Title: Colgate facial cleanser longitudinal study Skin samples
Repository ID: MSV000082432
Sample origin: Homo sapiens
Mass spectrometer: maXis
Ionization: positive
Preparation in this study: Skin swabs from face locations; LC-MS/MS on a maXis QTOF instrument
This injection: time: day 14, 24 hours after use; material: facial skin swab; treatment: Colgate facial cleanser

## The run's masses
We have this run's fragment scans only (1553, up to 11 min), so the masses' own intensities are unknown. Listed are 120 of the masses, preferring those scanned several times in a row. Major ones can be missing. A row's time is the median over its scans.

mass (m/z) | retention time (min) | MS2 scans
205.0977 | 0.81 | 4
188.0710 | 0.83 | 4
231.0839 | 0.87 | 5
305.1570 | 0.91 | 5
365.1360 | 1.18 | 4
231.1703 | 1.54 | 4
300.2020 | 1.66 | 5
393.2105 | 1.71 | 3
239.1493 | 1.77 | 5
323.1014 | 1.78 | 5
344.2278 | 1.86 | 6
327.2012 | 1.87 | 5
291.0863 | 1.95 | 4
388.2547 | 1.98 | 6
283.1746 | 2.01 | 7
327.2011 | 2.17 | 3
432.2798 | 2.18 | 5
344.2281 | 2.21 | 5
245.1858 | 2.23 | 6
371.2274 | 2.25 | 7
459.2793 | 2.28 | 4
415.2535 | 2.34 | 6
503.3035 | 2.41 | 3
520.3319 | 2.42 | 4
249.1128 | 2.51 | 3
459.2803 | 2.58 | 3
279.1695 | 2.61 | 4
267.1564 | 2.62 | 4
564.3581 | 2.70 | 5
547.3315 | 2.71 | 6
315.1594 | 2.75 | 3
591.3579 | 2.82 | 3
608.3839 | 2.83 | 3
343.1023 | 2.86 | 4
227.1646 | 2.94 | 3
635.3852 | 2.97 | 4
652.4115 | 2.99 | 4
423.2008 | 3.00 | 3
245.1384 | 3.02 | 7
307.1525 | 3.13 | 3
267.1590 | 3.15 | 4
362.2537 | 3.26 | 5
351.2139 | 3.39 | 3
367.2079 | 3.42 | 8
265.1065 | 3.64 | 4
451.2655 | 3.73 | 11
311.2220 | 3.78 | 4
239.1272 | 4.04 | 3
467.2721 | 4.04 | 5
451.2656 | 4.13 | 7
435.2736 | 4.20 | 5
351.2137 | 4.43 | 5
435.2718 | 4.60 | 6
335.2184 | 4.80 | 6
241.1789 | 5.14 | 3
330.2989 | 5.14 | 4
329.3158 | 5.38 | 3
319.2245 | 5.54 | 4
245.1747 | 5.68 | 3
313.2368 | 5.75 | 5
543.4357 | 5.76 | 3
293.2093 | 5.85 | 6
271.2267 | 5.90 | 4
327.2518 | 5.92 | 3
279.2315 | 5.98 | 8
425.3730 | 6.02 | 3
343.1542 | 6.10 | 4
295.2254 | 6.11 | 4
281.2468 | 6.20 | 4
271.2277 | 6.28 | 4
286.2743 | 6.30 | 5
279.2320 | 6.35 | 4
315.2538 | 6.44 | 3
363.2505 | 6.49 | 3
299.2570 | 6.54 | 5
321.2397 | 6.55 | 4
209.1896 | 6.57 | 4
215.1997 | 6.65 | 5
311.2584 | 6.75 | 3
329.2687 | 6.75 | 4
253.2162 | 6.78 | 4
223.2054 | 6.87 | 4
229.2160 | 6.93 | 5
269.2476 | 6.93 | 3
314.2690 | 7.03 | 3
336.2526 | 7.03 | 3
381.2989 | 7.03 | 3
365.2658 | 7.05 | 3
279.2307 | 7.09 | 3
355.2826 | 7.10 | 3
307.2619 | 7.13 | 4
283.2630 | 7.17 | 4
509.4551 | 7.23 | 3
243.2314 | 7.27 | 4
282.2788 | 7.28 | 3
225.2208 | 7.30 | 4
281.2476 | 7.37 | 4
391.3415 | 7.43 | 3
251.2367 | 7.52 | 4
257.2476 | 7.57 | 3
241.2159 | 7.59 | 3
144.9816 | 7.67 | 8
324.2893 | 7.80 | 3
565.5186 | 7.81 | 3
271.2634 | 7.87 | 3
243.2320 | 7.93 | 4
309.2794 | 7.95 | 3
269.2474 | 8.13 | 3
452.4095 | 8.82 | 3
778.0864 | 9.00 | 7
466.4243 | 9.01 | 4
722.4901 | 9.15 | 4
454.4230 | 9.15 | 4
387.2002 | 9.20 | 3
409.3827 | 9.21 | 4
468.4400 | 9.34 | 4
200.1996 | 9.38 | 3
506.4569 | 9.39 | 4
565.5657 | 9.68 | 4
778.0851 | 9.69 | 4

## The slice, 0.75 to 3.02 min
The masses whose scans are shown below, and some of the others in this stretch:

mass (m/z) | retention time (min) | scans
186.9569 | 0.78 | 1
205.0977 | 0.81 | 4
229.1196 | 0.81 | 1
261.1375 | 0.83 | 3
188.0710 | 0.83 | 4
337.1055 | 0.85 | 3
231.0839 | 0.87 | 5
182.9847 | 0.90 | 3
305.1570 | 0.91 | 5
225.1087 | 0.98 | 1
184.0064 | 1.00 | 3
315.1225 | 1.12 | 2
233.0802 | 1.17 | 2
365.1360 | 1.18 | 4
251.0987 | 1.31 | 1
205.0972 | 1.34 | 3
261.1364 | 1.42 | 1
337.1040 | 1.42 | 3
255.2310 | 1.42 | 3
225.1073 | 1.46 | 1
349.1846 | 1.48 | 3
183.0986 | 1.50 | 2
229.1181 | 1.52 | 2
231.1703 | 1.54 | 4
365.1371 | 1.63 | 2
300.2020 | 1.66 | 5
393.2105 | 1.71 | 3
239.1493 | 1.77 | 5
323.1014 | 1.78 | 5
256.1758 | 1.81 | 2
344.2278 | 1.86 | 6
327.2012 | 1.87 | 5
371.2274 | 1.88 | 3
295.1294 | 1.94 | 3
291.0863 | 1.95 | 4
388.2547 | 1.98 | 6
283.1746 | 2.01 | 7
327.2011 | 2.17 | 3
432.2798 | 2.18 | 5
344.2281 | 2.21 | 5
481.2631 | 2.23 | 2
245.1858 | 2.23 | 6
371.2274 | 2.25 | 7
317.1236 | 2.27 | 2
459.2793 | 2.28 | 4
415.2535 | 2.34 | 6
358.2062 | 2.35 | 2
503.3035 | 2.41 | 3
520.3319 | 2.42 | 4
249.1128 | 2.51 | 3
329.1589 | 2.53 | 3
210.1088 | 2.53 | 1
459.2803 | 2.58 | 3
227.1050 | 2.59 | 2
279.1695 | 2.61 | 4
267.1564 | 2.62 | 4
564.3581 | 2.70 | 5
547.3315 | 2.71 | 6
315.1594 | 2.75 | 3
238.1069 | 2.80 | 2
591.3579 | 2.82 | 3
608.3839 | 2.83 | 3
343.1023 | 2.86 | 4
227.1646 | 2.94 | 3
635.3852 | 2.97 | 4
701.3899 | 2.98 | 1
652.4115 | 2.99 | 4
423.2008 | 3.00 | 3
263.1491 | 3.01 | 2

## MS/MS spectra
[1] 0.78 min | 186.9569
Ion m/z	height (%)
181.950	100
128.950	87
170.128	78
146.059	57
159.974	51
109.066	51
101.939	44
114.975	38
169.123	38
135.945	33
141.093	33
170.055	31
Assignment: Likely inorganic or metal-containing ion. This scan alone may not settle the call.

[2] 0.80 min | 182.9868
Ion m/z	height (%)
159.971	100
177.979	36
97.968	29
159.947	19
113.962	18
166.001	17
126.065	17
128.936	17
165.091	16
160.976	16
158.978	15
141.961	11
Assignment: Likely inorganic or metal-containing ion.

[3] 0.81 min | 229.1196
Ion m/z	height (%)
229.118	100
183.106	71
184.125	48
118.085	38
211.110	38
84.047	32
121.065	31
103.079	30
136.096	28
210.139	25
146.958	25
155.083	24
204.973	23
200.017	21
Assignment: Ion formula C10H17N2O4+; adduct and structure open. This scan alone may not settle the call.

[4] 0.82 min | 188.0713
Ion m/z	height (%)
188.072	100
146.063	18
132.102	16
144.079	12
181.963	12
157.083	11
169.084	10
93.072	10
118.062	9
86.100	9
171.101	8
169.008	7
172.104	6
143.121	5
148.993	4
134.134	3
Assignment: Ion formula C11H10NO2+; adduct and structure open. This scan alone may not settle the call.

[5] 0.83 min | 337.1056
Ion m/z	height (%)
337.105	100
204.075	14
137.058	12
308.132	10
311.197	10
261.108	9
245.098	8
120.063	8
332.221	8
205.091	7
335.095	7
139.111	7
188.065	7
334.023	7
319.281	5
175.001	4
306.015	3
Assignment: Best ion formula, uncertain: C18H18NaO5+. This ion alone may not settle the call.

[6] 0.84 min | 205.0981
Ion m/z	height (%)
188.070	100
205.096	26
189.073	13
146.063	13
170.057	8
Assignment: Likely Tryptophan, NC(Cc1c[nH]c2ccccc12)C(=O)O (C11H12N2O2, [M+H]+). This scan alone may not settle the call.
Assigned peaks:
188.070 C11H10NO2+ loss of NH3
205.096 precursor
Candidates for C11H12N2O2 [M+H]+, with the chance of each:
Tryptophan, NC(Cc1c[nH]c2ccccc12)C(=O)O (0.71)
not listed (0.29)

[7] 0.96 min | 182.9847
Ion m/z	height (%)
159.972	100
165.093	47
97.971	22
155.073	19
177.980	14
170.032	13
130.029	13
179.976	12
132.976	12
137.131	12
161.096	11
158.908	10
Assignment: Likely inorganic or metal-containing ion. This scan alone may not settle the call.

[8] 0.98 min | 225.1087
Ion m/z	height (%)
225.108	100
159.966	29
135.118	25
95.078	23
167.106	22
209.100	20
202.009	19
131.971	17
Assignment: Best ion formula, uncertain: C10H18NaO4+. This scan alone may not settle the call.

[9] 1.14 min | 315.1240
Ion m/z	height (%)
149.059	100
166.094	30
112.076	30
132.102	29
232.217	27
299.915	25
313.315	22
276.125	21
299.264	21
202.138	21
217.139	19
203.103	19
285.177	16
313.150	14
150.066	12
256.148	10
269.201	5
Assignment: Best ion formula, uncertain: C18H19O5+. This scan alone may not settle the call. Much of the strong signal is not assigned to this ion.

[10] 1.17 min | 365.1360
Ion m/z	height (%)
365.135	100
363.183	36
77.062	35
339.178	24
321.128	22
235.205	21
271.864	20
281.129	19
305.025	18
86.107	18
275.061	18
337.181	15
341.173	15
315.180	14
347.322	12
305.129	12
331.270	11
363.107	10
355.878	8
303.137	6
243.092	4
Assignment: Best ion formula, uncertain: C20H22NaO5+. This ion alone may not settle the call. Much of the strong signal is not assigned to this ion.

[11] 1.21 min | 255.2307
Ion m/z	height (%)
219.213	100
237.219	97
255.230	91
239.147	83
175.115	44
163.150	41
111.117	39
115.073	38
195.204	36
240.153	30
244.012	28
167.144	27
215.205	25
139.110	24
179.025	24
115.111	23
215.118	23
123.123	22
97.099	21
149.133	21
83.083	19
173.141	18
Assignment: C16H31O2+; most likely C16H30O2 as [M+H]+. No structure assigned. Much of the strong signal is not assigned to this ion.

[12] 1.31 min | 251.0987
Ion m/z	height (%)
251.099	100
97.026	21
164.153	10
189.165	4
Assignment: Best ion formula, uncertain: C10H16N2NaO4+. This scan alone may not settle the call.
Assigned peaks:
97.026 C3H6NaO2+
251.099 precursor

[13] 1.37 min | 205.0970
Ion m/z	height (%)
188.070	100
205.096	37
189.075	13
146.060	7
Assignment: Likely Tryptophan, NC(Cc1c[nH]c2ccccc12)C(=O)O (C11H12N2O2, [M+H]+).
Assigned peaks:
146.060 C9H8NO+ loss of C2H5NO
188.070 C11H10NO2+ loss of NH3
205.096 precursor
Candidates for C11H12N2O2 [M+H]+, with the chance of each:
Tryptophan, NC(Cc1c[nH]c2ccccc12)C(=O)O (0.78)
not listed (0.22)

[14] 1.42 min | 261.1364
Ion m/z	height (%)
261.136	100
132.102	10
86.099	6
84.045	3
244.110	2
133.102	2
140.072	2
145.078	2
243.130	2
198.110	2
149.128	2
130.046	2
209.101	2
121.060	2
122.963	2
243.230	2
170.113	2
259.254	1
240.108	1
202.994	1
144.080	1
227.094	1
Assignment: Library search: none. No confident formula. Losses from the precursor: NH3 to 244.110. Small ions: 149.128 C6H17N2O2+, 133.102 C10H13+, 84.045 C4H6NO+. Often a marker: 84.045 (glutamate or glutamine fragment); isomers are possible.

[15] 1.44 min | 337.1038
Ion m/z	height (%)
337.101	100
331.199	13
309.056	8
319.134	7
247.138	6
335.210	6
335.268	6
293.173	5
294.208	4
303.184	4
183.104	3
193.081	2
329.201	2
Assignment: Ion formula C18H18NaO5+; adduct and structure open. This ion alone may not settle the call.

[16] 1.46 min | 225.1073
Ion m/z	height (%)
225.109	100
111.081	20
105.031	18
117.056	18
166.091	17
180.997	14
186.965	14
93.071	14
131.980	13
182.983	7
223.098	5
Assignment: Best ion formula, uncertain: C10H18NaO4+. This scan alone may not settle the call.

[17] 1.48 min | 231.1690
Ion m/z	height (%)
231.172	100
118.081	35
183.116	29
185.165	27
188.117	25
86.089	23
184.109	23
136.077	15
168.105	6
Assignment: Best ion formula, uncertain: C11H23N2O3+. This scan alone may not settle the call.

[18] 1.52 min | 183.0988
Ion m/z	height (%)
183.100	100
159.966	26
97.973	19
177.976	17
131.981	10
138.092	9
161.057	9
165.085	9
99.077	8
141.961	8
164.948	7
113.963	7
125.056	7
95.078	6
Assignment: Likely inorganic or metal-containing ion. This scan alone may not settle the call.

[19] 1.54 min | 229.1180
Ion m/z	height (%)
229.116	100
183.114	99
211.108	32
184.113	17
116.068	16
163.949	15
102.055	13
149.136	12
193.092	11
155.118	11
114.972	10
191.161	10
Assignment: C10H17N2O4+; most likely C10H16N2O4 as [M+H]+. No structure assigned. This scan alone may not settle the call.
Assigned peaks:
102.055 C4H8NO2+
155.118 C8H15N2O+ loss of C2H2O3
183.114 C9H15N2O2+ loss of CH2O2
211.108 C10H15N2O3+ loss of H2O
229.116 precursor
Candidates for C10H16N2O4 [M+H]+, with the chance of each:
Pyroglutamylvaline, CC(C)C(NC(=O)C1CCC(=O)N1)C(=O)O (0.24)
not listed (0.76)

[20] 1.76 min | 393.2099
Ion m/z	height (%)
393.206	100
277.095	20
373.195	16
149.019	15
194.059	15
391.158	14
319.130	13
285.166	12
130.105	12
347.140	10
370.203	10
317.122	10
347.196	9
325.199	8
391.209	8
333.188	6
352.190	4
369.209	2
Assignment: Best ion formula, uncertain: C16H34NaO9+. This ion alone may not settle the call.

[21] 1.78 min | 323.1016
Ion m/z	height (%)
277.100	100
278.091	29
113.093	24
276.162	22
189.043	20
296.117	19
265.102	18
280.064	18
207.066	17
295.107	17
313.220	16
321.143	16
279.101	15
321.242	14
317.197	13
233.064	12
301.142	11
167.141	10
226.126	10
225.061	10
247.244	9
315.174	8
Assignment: Best ion formula, uncertain: C18H15N2O4+.

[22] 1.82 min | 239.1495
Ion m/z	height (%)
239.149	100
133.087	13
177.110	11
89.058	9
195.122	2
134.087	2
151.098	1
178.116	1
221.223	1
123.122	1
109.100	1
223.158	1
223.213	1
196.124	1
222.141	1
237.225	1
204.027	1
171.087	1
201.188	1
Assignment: [M+H]+ of C10H22O6; a weak lead is pentaethylene glycol, OCCOCCOCCOCCOCCO or something close to it. This scan alone may not settle the call.
Assigned peaks:
89.058 C4H9O2+
109.100 C8H13+
133.087 C6H13O3+
195.122 C8H19O5+ loss of C2H4O
239.149 precursor
Candidates for C10H22O6 [M+H]+, with the chance of each:
pentaethylene glycol, OCCOCCOCCOCCOCCO (0.16)
not listed (0.84)

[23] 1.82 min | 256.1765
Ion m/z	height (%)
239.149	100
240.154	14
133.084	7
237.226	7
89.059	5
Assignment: Appears at about the same time as scan 22, and together they fit one molecule, C10H22O6, as [M+H]+ there and [M+NH4]+ here. Likely pentaethylene glycol, OCCOCCOCCOCCOCCO (C10H22O6, [M+NH4]+). This scan alone may not settle the call.
Assigned peaks:
89.059 C4H9O2+ from *CCOCCO
239.149 C10H23O6+ loss of NH3
Candidates for C10H22O6 [M+NH4]+, with the chance of each:
pentaethylene glycol, OCCOCCOCCOCCOCCO (0.78)
not listed (0.22)

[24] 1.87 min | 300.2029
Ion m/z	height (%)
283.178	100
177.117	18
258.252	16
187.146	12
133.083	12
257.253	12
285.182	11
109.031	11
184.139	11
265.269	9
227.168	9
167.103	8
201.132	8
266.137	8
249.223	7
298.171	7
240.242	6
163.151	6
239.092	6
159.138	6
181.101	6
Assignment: Best ion formula, uncertain: C12H30NO7+. This scan alone may not settle the call.

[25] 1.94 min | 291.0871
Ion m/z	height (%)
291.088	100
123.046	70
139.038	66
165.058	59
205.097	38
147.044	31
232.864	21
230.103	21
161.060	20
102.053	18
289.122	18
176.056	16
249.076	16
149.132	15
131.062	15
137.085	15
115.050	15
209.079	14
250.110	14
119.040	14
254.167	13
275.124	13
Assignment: Ion formula C15H15O6+; adduct and structure open. Much of the strong signal is not assigned to this ion.

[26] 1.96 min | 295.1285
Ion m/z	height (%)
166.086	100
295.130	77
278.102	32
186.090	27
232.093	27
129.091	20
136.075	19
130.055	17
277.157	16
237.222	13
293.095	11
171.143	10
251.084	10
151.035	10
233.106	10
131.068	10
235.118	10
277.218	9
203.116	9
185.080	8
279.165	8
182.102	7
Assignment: [M+H]+ of C14H18N2O5; best candidate, uncertain: Glutamylphenylalanine, NC(CCC(=O)NC(Cc1ccccc1)C(=O)O)C(=O)O.
Assigned peaks:
129.091 C7H13O2+
136.075 C8H10NO+
151.035 C3H7N2O5+
166.086 C9H12NO2+
185.080 C9H13O4+
186.090 C12H12NO+
203.116 C12H15N2O+ loss of C2H4O4
278.102 C14H16NO5+ loss of NH3
295.130 precursor
Candidates for C14H18N2O5 [M+H]+, with the chance of each:
Glutamylphenylalanine, NC(CCC(=O)NC(Cc1ccccc1)C(=O)O)C(=O)O (0.56)
not listed (0.44)

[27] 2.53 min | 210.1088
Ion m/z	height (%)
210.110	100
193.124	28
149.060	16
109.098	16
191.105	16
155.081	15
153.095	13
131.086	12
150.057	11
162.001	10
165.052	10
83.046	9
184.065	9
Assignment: Ion formula C9H17NNaO3+; adduct and structure open. This ion alone may not settle the call.

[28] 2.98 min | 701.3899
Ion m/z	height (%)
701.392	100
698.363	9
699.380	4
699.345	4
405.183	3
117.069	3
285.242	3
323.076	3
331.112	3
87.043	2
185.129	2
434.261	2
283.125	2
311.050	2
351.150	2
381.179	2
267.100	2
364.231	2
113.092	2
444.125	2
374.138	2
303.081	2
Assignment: Best ion formula, uncertain: C30H62NaO16+. This ion alone may not settle the call.

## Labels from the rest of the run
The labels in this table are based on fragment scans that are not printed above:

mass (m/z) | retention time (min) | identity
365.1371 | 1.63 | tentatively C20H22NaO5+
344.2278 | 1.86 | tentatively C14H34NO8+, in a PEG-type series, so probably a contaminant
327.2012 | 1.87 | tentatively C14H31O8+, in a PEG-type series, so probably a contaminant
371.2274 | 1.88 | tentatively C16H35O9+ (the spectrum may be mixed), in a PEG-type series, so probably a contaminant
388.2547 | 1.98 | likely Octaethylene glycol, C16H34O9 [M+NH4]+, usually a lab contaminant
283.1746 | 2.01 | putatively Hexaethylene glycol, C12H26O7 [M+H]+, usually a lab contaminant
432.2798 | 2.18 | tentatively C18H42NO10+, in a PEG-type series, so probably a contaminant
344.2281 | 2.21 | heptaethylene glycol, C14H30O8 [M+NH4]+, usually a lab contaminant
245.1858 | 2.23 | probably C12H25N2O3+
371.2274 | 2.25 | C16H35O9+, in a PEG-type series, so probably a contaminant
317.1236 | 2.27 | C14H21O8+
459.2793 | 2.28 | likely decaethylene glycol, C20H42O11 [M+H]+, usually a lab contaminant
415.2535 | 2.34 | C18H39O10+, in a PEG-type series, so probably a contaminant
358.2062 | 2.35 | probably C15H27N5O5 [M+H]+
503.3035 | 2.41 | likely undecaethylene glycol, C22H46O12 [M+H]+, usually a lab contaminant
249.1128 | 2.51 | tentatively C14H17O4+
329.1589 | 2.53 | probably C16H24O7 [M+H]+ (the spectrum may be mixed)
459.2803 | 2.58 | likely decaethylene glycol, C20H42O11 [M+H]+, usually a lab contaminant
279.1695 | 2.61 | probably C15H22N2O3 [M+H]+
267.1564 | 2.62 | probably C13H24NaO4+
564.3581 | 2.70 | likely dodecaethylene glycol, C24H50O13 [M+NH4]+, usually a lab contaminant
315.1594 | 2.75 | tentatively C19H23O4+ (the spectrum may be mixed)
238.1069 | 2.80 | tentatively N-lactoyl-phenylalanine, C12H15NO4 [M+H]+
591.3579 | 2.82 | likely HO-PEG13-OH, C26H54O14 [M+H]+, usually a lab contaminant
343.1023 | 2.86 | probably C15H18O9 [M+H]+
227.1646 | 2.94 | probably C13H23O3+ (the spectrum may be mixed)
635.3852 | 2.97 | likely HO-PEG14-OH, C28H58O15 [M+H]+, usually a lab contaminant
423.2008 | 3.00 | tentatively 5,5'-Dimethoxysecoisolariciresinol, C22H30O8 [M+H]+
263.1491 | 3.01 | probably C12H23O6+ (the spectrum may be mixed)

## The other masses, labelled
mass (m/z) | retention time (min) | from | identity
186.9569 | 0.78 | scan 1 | probably an inorganic or metal-containing ion
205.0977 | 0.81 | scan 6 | likely Tryptophan, C11H12N2O2 [M+H]+
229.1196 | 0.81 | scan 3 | probably C10H17N2O4+
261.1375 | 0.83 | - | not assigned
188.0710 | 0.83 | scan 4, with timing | probably [M+H-NH3]+ of the molecule that gives 205.0977 (likely Tryptophan)
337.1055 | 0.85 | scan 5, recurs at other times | tentatively C18H18NaO5+ (perhaps background, or a peak's tail)
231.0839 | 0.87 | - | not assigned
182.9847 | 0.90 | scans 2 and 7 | probably an inorganic or metal-containing ion
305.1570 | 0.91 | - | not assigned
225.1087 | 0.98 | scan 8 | tentatively C10H18NaO4+
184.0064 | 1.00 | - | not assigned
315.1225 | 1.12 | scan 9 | tentatively C18H19O5+ (the spectrum may be mixed)
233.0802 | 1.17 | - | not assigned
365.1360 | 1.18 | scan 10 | tentatively C20H22NaO5+ (the spectrum may be mixed)
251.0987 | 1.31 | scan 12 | tentatively C10H16N2NaO4+
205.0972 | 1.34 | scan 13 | likely Tryptophan, C11H12N2O2 [M+H]+
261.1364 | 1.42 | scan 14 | not assigned
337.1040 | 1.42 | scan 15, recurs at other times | probably C18H18NaO5+ (perhaps background, or a peak's tail)
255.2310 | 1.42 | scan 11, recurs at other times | probably C16H30O2 [M+H]+ (the spectrum may be mixed) (perhaps background, or a peak's tail)
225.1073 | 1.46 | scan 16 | tentatively C10H18NaO4+
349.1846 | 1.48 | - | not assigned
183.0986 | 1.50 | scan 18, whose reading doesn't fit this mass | not assigned
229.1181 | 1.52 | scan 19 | probably C10H16N2O4 [M+H]+
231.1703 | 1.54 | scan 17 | tentatively C11H23N2O3+
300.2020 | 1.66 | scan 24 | tentatively C12H30NO7+, in a PEG-type series, so probably a contaminant
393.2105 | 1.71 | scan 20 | tentatively C16H34NaO9+
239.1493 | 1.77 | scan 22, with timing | probably [M+H]+ of the molecule that gives 256.1758 (likely pentaethylene glycol), usually a lab contaminant
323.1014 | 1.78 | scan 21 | tentatively C18H15N2O4+
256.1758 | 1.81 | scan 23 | likely pentaethylene glycol, C10H22O6 [M+NH4]+, usually a lab contaminant
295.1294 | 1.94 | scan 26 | tentatively Glutamylphenylalanine, C14H18N2O5 [M+H]+
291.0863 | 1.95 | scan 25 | probably C15H15O6+ (the spectrum may be mixed)
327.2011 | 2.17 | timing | probably [M+H]+ of the molecule that gives 344.2281 (heptaethylene glycol), usually a lab contaminant
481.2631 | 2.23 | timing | probably [M+Na]+ of the molecule that gives 459.2793 (likely decaethylene glycol), usually a lab contaminant
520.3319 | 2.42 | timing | probably [M+NH4]+ of the molecule that gives 503.3035 (likely undecaethylene glycol), usually a lab contaminant
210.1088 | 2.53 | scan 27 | probably C9H17NNaO3+
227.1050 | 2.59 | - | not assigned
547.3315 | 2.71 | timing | probably [M+H]+ of the molecule that gives 564.3581 (likely dodecaethylene glycol), usually a lab contaminant
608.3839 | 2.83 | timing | probably [M+NH4]+ of the molecule that gives 591.3579 (likely HO-PEG13-OH), usually a lab contaminant
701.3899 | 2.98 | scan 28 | tentatively C30H62NaO16+
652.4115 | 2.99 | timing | probably [M+NH4]+ of the molecule that gives 635.3852 (likely HO-PEG14-OH), usually a lab contaminant

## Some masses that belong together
- At 0.81 min, 2 masses probably come from one molecule, likely Tryptophan (C11H12N2O2): 205.0977 [M+H]+ and 188.0710 [M+H-NH3]+.
- At 1.81 min, 2 masses probably come from one molecule, likely pentaethylene glycol (C10H22O6), usually a lab contaminant: 256.1758 [M+NH4]+ and 239.1493 [M+H]+.
- At 2.21 min, 2 masses probably come from one molecule, heptaethylene glycol (C14H30O8), usually a lab contaminant: 344.2281 [M+NH4]+ and 327.2011 [M+H]+.
- At 2.28 min, 2 masses probably come from one molecule, likely decaethylene glycol (C20H42O11), usually a lab contaminant: 459.2793 [M+H]+ and 481.2631 [M+Na]+.
- At 2.41 min, 2 masses probably come from one molecule, likely undecaethylene glycol (C22H46O12), usually a lab contaminant: 503.3035 [M+H]+ and 520.3319 [M+NH4]+.
- At 2.70 min, 2 masses probably come from one molecule, likely dodecaethylene glycol (C24H50O13), usually a lab contaminant: 564.3581 [M+NH4]+ and 547.3315 [M+H]+.
- At 2.82 min, 2 masses probably come from one molecule, likely HO-PEG13-OH (C26H54O14), usually a lab contaminant: 591.3579 [M+H]+ and 608.3839 [M+NH4]+.
- At 2.97 min, 2 masses probably come from one molecule, likely HO-PEG14-OH (C28H58O15), usually a lab contaminant: 635.3852 [M+H]+ and 652.4115 [M+NH4]+.